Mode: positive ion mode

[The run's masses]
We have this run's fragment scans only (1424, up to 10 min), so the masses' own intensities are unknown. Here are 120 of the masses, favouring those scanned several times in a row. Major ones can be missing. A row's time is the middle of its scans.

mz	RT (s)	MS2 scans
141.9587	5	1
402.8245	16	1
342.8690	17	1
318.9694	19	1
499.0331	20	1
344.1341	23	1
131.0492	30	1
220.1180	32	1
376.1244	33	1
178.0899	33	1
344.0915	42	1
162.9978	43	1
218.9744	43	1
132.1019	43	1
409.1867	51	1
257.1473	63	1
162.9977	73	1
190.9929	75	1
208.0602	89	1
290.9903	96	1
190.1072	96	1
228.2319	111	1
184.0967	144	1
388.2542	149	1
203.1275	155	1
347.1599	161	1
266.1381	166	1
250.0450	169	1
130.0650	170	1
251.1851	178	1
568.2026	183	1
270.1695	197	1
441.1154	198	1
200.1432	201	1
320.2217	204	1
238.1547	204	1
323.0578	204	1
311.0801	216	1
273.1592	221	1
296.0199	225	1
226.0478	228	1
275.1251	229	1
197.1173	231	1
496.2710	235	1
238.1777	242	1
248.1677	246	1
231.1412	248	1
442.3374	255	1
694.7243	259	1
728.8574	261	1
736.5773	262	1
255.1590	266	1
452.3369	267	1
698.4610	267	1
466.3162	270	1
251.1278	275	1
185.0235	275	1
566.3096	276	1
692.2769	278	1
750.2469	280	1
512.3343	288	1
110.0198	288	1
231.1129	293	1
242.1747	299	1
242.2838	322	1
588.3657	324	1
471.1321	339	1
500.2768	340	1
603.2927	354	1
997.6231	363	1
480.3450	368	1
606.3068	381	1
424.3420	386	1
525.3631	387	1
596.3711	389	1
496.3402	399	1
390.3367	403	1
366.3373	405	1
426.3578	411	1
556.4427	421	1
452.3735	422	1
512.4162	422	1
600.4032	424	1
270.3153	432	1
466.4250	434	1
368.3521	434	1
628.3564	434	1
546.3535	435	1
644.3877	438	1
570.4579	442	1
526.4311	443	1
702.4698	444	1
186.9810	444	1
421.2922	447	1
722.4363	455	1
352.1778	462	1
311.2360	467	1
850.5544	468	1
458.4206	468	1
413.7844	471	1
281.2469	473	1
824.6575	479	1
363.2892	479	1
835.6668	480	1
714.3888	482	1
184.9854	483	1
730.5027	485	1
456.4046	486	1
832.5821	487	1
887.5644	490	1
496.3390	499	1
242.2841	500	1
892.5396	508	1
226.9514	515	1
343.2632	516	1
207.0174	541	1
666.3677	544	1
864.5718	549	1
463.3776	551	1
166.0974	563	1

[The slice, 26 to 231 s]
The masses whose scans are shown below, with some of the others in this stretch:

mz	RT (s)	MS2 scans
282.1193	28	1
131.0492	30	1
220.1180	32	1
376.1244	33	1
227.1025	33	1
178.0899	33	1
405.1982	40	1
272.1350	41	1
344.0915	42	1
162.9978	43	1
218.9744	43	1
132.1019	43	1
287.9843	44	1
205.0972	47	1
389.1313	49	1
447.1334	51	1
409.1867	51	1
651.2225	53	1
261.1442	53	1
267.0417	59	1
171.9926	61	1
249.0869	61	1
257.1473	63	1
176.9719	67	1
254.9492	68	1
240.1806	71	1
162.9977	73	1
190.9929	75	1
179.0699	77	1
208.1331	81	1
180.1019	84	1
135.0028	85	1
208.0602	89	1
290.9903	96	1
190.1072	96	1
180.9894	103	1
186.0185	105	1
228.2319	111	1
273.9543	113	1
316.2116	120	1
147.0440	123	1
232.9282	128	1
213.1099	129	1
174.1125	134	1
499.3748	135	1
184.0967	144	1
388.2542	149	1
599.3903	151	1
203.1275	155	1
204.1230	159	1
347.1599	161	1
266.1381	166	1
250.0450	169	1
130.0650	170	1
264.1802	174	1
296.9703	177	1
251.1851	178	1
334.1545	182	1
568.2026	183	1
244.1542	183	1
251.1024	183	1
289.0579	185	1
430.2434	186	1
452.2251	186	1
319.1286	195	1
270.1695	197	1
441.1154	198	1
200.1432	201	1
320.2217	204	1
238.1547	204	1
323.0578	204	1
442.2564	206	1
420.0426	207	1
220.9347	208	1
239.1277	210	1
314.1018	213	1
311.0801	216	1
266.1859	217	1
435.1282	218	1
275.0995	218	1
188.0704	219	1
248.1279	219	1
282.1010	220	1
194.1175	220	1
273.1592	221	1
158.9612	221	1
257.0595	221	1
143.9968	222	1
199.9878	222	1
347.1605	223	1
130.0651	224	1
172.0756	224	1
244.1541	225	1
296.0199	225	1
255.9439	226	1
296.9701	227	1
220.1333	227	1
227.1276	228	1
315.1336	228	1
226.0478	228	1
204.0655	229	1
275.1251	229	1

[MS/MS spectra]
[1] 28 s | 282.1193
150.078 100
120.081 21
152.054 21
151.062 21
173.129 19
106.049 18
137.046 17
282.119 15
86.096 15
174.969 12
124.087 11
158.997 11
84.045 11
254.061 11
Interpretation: Mass differences fit C5H8O4 to 150.078. Tentative composition C11H16N5O4+.

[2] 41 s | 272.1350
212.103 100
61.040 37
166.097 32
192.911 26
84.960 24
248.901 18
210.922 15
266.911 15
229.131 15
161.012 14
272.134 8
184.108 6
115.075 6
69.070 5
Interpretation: Tentative composition C10H18N5O4+.

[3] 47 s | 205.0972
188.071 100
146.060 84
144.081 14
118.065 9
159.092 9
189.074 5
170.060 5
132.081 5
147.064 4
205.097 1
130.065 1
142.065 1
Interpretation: Putatively Tryptophan (C11H12N2O2, [M+H]+): c1cccc2c(CC(N)C(=O)O)c[nH]c12 Ambiguous: O=C(O)CNCc1c[nH]c2ccccc12 fits too. Compound class: Organoheterocyclic compounds / Indoles and derivatives.

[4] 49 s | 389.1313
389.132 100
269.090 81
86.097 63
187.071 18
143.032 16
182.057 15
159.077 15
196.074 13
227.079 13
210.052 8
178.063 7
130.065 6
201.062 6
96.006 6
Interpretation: Ion C17H22N2NaO7+, likely [M+Na]+ of C17H22N2O7; structure open. Likely class: Carboxylic acids and derivatives.
Ranked candidates for C17H22N2O7 [M+Na]+:
- 20% O=CC(NC(Cc1c[nH]c2ccccc12)C(=O)O)C(O)C(O)C(O)CO (in silico)
- 80% none of these

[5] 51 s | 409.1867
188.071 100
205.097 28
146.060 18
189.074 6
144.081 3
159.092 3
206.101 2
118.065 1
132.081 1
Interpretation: Elutes with scan 3, and together they fit one molecule, C11H12N2O2, as [M+H]+ there and [2M+H]+ here. So this ion is probably C22H25N4O4+.

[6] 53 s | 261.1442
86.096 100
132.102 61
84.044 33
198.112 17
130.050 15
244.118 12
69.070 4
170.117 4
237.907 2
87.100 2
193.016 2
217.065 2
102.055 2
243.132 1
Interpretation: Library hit: gamma-Glutamylleucine; C11H20N2O5; [M+H]+; CC(C)CC(NC(=O)CCC(N)C(=O)O)C(=O)O. A positional isomer or stereoisomer could give the same spectrum. Compound class: Organic acids and derivatives / Carboxylic acids and derivatives.

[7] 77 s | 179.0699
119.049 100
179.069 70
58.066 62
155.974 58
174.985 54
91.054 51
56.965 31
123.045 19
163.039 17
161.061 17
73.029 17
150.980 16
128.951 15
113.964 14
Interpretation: Mass differences fit H2O to 161.061, C2H4O2 to 119.049. Composition C10H11O3+; not identified further.

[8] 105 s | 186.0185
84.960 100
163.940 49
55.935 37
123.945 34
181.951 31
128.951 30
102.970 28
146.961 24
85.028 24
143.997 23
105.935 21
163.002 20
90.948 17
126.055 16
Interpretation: Reads as calcium adduct ion (CaC4H8N3O3+).

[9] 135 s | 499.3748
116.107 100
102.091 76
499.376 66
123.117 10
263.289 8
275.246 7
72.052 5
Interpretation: Tentative composition C27H51N2O6+.

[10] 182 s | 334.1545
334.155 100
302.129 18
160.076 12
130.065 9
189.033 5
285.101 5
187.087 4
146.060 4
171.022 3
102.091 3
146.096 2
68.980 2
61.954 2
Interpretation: Mass differences fit CH4O to 302.129. Tentative composition C20H20N3O2+. Another ion of the same compound would help confirm this.

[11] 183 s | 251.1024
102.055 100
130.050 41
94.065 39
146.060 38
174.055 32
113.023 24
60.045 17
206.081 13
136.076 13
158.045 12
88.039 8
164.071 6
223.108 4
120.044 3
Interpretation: Mass differences fit CH3NO to 206.081. Tentatively methyl 4-(2-aminophenyl)-2-formamido-4-oxobutanoate, COC(=O)C(CC(=O)c1ccccc1N)NC=O or a related isomer (C12H14N2O4, [M+H]+). Likely class: Carboxylic acids and derivatives.
Ranked candidates for C12H14N2O4 [M+H]+:
- 34% methyl 4-(2-aminophenyl)-2-formamido-4-oxobutanoate, COC(=O)C(CC(=O)c1ccccc1N)NC=O
- 66% none of these

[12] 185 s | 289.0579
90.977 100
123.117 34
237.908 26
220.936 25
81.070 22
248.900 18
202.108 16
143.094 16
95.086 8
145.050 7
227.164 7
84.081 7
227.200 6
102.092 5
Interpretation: Elutes with scan 11, and together they fit one molecule, C12H14N2O4, as [M+H]+ there and [M+K]+ here. So this ion is probably C12H14KN2O4+.

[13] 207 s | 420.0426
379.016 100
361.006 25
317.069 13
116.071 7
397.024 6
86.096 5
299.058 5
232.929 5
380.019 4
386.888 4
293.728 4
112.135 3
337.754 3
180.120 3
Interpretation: By mass alone: 116.071 C5H10NO2+, 86.096 C5H12N+. Candidate ion formulas, none certain: C15H18NO9S2+, score 0.10.

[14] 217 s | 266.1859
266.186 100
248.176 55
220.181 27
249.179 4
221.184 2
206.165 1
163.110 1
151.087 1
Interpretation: Ion C14H24N3O2+, likely [M+H]+ of C14H23N3O2; structure open.

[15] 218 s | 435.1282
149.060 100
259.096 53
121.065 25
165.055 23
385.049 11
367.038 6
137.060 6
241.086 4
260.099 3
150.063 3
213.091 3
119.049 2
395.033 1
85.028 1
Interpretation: Composition C21H23O10+; not identified further.

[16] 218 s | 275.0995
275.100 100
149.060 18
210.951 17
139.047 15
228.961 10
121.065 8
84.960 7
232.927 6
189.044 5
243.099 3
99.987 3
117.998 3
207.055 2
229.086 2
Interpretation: By mass alone: 121.065 C8H9O+.

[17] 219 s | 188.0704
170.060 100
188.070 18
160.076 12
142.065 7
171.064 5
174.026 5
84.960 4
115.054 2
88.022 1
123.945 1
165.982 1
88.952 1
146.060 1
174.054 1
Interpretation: Composition C11H10NO2+; not identified further.

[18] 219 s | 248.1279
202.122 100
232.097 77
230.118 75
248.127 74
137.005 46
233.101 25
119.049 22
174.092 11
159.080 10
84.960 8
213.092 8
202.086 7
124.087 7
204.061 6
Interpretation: Composition C14H18NO3+; not identified further.

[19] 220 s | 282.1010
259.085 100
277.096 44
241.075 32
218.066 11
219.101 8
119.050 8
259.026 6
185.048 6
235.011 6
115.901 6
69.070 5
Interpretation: Reads as metal adduct ion.

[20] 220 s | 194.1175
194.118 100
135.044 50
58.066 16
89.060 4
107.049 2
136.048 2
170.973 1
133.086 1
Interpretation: Mass differences fit C3H9N to 135.044. [M]+ of C11H16NO2; best candidate, uncertain: (4-carboxyphenyl)methyl-trimethylazanium, C[N+](C)(C)Cc1ccc(C(=O)O)cc1.
Ranked candidates for C11H16NO2 [M]+:
- 58% (4-carboxyphenyl)methyl-trimethylazanium, C[N+](C)(C)Cc1ccc(C(=O)O)cc1
- 6% (3-carboxyphenyl)methyl-trimethylazanium, C[N+](C)(C)Cc1cccc(C(=O)O)c1
- 36% none of these

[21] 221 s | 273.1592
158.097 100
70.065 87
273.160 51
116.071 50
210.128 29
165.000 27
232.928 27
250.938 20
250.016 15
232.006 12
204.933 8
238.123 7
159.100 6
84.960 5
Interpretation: Tentative composition C16H21N2O2+.

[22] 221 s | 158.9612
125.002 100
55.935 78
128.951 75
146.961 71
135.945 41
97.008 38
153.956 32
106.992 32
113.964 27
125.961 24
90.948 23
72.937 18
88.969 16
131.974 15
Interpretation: Reads as inorganic or metal-containing ion.

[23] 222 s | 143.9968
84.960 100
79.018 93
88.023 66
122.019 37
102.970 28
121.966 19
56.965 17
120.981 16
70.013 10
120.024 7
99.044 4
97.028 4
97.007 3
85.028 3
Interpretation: Reads as inorganic or metal-containing ion. This scan alone may not settle the call.

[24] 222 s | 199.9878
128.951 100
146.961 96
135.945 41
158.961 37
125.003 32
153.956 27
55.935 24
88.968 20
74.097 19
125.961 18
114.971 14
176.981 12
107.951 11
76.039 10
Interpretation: Reads as inorganic or metal-containing ion.

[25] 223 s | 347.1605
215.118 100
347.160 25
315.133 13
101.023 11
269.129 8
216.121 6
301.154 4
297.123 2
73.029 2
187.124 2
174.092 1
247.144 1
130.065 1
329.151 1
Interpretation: Ion C18H23N2O5+, likely [M+H]+ of C18H22N2O5; structure open.

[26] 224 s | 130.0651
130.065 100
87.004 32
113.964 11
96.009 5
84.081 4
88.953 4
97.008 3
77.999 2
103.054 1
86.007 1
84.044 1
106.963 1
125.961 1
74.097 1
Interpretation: Composition C9H8N+; not identified further. Possibly formed in the source.

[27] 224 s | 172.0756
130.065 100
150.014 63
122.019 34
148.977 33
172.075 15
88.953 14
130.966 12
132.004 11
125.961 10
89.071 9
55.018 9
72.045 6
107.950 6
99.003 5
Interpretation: Mass differences fit C2H2O to 130.065. Composition C11H10NO+; not identified further. Some main peaks are unassigned, so the spectrum may be mixed.

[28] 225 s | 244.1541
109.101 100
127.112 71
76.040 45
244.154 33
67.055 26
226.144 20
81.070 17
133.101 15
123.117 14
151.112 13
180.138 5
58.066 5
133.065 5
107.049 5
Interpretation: Composition C12H22NO4+; not identified further. Likely class: Carboxylic acids and derivatives.

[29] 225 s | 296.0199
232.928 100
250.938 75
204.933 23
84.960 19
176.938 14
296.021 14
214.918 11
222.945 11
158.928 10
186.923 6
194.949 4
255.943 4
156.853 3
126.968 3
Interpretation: Reads as inorganic or metal-containing ion.

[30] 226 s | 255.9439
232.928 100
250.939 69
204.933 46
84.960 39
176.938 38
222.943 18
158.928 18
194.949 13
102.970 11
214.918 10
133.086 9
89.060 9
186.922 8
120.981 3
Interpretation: Reads as inorganic or metal-containing ion.

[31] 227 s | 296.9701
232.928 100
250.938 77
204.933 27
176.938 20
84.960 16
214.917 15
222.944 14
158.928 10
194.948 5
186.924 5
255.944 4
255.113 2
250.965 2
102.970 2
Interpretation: Reads as inorganic or metal-containing ion.

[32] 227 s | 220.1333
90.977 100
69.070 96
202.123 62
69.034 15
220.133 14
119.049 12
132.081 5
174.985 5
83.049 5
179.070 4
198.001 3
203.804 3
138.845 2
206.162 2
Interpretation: Mass differences fit H2O to 202.123. Ion C13H18NO2+, likely [M+H]+ of C13H17NO2; structure open.

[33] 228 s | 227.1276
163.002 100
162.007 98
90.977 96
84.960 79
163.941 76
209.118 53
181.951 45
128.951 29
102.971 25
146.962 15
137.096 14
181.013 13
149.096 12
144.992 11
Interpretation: Mass differences fit H2O to 209.118. Composition C12H19O4+; not identified further. This scan alone may not settle the call. Some main peaks are unassigned, so the spectrum may be mixed.

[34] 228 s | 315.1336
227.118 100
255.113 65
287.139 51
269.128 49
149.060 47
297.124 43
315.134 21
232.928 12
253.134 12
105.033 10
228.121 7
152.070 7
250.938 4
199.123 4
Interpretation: Ion C17H19N2O4+, likely [M+H]+ of C17H18N2O4; structure open.
Ranked candidates for C17H18N2O4 [M+H]+:
- 20% C=CC1=C(C)C(=O)NC1=Cc1[nH]c(C=O)c(CCC(=O)O)c1C
- 9% C=CC1=C(C)C(=Cc2[nH]c(C=O)c(CCC(=O)O)c2C)NC1=O
- 71% none of these

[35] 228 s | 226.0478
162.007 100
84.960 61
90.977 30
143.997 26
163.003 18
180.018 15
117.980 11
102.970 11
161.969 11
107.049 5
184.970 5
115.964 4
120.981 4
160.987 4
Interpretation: Composition C11H9NNaO3+; not identified further. Another ion of the same compound would help confirm this.

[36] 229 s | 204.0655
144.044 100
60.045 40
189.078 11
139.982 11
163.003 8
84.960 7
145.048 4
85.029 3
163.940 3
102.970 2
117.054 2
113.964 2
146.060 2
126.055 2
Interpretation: Mass differences fit C2H4O2 to 144.044. Ion C11H10NO3+, likely [M+H]+ of C11H9NO3; structure open.
Ranked candidates for C11H9NO3 [M+H]+:
- 18% COC(=O)C(=O)c1c[nH]c2ccccc12
- 82% none of these

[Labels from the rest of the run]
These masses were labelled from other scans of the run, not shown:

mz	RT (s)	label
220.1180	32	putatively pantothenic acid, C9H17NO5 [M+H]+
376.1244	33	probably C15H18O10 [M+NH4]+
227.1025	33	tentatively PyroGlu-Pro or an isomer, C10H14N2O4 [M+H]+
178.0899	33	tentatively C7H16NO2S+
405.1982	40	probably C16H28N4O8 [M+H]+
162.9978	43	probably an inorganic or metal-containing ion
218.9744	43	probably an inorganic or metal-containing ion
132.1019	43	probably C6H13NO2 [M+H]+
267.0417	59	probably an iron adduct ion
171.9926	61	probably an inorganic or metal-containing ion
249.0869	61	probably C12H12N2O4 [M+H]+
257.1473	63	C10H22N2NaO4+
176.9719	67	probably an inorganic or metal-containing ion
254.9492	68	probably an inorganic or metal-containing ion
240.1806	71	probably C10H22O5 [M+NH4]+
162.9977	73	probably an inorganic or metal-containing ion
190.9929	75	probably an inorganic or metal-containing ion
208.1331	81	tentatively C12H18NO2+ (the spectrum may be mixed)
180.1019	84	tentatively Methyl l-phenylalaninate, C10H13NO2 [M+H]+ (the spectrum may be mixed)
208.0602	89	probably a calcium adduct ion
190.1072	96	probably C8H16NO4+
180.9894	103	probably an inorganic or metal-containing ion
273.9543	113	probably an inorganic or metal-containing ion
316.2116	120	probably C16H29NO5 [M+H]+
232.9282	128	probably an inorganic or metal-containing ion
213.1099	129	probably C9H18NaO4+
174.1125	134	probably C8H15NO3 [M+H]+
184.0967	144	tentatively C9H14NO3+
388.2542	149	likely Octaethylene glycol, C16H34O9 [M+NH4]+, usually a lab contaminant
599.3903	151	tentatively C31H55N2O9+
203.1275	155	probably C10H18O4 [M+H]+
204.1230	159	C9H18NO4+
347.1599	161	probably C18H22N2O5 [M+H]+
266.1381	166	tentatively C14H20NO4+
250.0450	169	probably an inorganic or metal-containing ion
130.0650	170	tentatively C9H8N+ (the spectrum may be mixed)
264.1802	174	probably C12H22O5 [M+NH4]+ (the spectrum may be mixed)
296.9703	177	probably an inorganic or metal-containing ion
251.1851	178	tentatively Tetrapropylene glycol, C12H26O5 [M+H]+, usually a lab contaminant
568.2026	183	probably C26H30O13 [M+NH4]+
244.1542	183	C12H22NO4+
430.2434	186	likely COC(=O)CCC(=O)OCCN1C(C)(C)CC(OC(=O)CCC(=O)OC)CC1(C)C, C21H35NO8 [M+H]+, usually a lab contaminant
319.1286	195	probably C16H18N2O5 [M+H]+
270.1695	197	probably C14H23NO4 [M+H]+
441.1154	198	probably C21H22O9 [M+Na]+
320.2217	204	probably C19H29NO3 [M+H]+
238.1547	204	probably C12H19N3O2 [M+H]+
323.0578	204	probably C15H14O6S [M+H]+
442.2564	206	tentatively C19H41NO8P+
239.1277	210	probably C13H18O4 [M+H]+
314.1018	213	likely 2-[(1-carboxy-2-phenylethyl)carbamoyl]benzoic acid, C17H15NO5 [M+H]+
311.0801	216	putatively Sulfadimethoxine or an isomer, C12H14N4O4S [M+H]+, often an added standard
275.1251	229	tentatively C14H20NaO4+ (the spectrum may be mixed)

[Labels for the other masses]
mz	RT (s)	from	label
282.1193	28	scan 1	tentatively C11H16N5O4+
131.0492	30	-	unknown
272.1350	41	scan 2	tentatively C10H18N5O4+
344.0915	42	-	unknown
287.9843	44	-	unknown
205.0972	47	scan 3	putatively Tryptophan or an isomer, C11H12N2O2 [M+H]+
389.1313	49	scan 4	probably C17H22N2O7 [M+Na]+
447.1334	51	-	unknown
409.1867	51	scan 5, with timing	probably [2M+H]+ of the molecule that gives 205.0972 (putatively Tryptophan or an isomer)
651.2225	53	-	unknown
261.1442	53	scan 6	putatively gamma-Glutamylleucine or an isomer, C11H20N2O5 [M+H]+
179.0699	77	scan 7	probably C10H11O3+
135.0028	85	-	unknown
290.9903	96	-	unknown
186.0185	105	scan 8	probably a calcium adduct ion
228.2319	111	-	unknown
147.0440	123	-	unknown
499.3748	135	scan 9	tentatively C27H51N2O6+
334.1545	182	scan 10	tentatively C20H20N3O2+
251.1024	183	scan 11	tentatively methyl 4-(2-aminophenyl)-2-formamido-4-oxobutanoate or an isomer, C12H14N2O4 [M+H]+
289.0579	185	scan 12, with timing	probably [M+K]+ of the molecule that gives 251.1024 (C12H14N2O4)
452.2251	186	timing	probably [M+Na]+ of the molecule that gives 430.2434 (C21H35NO8), usually a lab contaminant
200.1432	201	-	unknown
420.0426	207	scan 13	unknown
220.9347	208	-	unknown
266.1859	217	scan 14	probably C14H23N3O2 [M+H]+
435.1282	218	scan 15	C21H23O10+
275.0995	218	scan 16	unknown
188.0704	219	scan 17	C11H10NO2+
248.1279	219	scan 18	C14H18NO3+
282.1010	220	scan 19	probably a metal adduct ion
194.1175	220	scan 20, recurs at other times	tentatively (4-carboxyphenyl)methyl-trimethylazanium, C11H16NO2 [M]+, usually a lab contaminant (perhaps background, or a peak's tail)
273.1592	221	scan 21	tentatively C16H21N2O2+
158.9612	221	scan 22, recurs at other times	probably an inorganic or metal-containing ion (perhaps background, or a peak's tail)
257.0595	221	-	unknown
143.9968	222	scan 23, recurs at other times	probably an inorganic or metal-containing ion (perhaps background, or a peak's tail)
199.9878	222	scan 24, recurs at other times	probably an inorganic or metal-containing ion (perhaps background, or a peak's tail)
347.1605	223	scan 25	probably C18H22N2O5 [M+H]+
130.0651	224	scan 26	probably C9H8N+
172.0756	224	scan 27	probably C11H10NO+ (the spectrum may be mixed)
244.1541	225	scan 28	C12H22NO4+
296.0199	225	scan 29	probably an inorganic or metal-containing ion
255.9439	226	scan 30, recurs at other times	probably an inorganic or metal-containing ion (perhaps background, or a peak's tail)
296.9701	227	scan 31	probably an inorganic or metal-containing ion
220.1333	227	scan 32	probably C13H17NO2 [M+H]+
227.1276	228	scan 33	probably C12H19O4+ (the spectrum may be mixed)
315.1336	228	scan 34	probably C17H18N2O4 [M+H]+
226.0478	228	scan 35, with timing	probably [M+Na]+ of the molecule that gives 204.0655 (C11H9NO3)
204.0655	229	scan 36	probably C11H9NO3 [M+H]+

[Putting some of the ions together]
- At 47 s, 2 masses probably come from one molecule, putatively Tryptophan or an isomer (C11H12N2O2): 205.0972 [M+H]+ and 409.1867 [2M+H]+.
- At 183 s, 2 masses probably come from one molecule, tentatively methyl 4-(2-aminophenyl)-2-formamido-4-oxobutanoate or an isomer (C12H14N2O4): 251.1024 [M+H]+ and 289.0579 [M+K]+.
- At 186 s, 2 masses probably come from one molecule, likely COC(=O)CCC(=O)OCCN1C(C)(C)CC(OC(=O)CCC(=O)OC)CC1(C)C (C21H35NO8), usually a lab contaminant: 430.2434 [M+H]+ and 452.2251 [M+Na]+.
- At 229 s, 2 masses probably come from one molecule, C11H9NO3: 204.0655 [M+H]+ and 226.0478 [M+Na]+.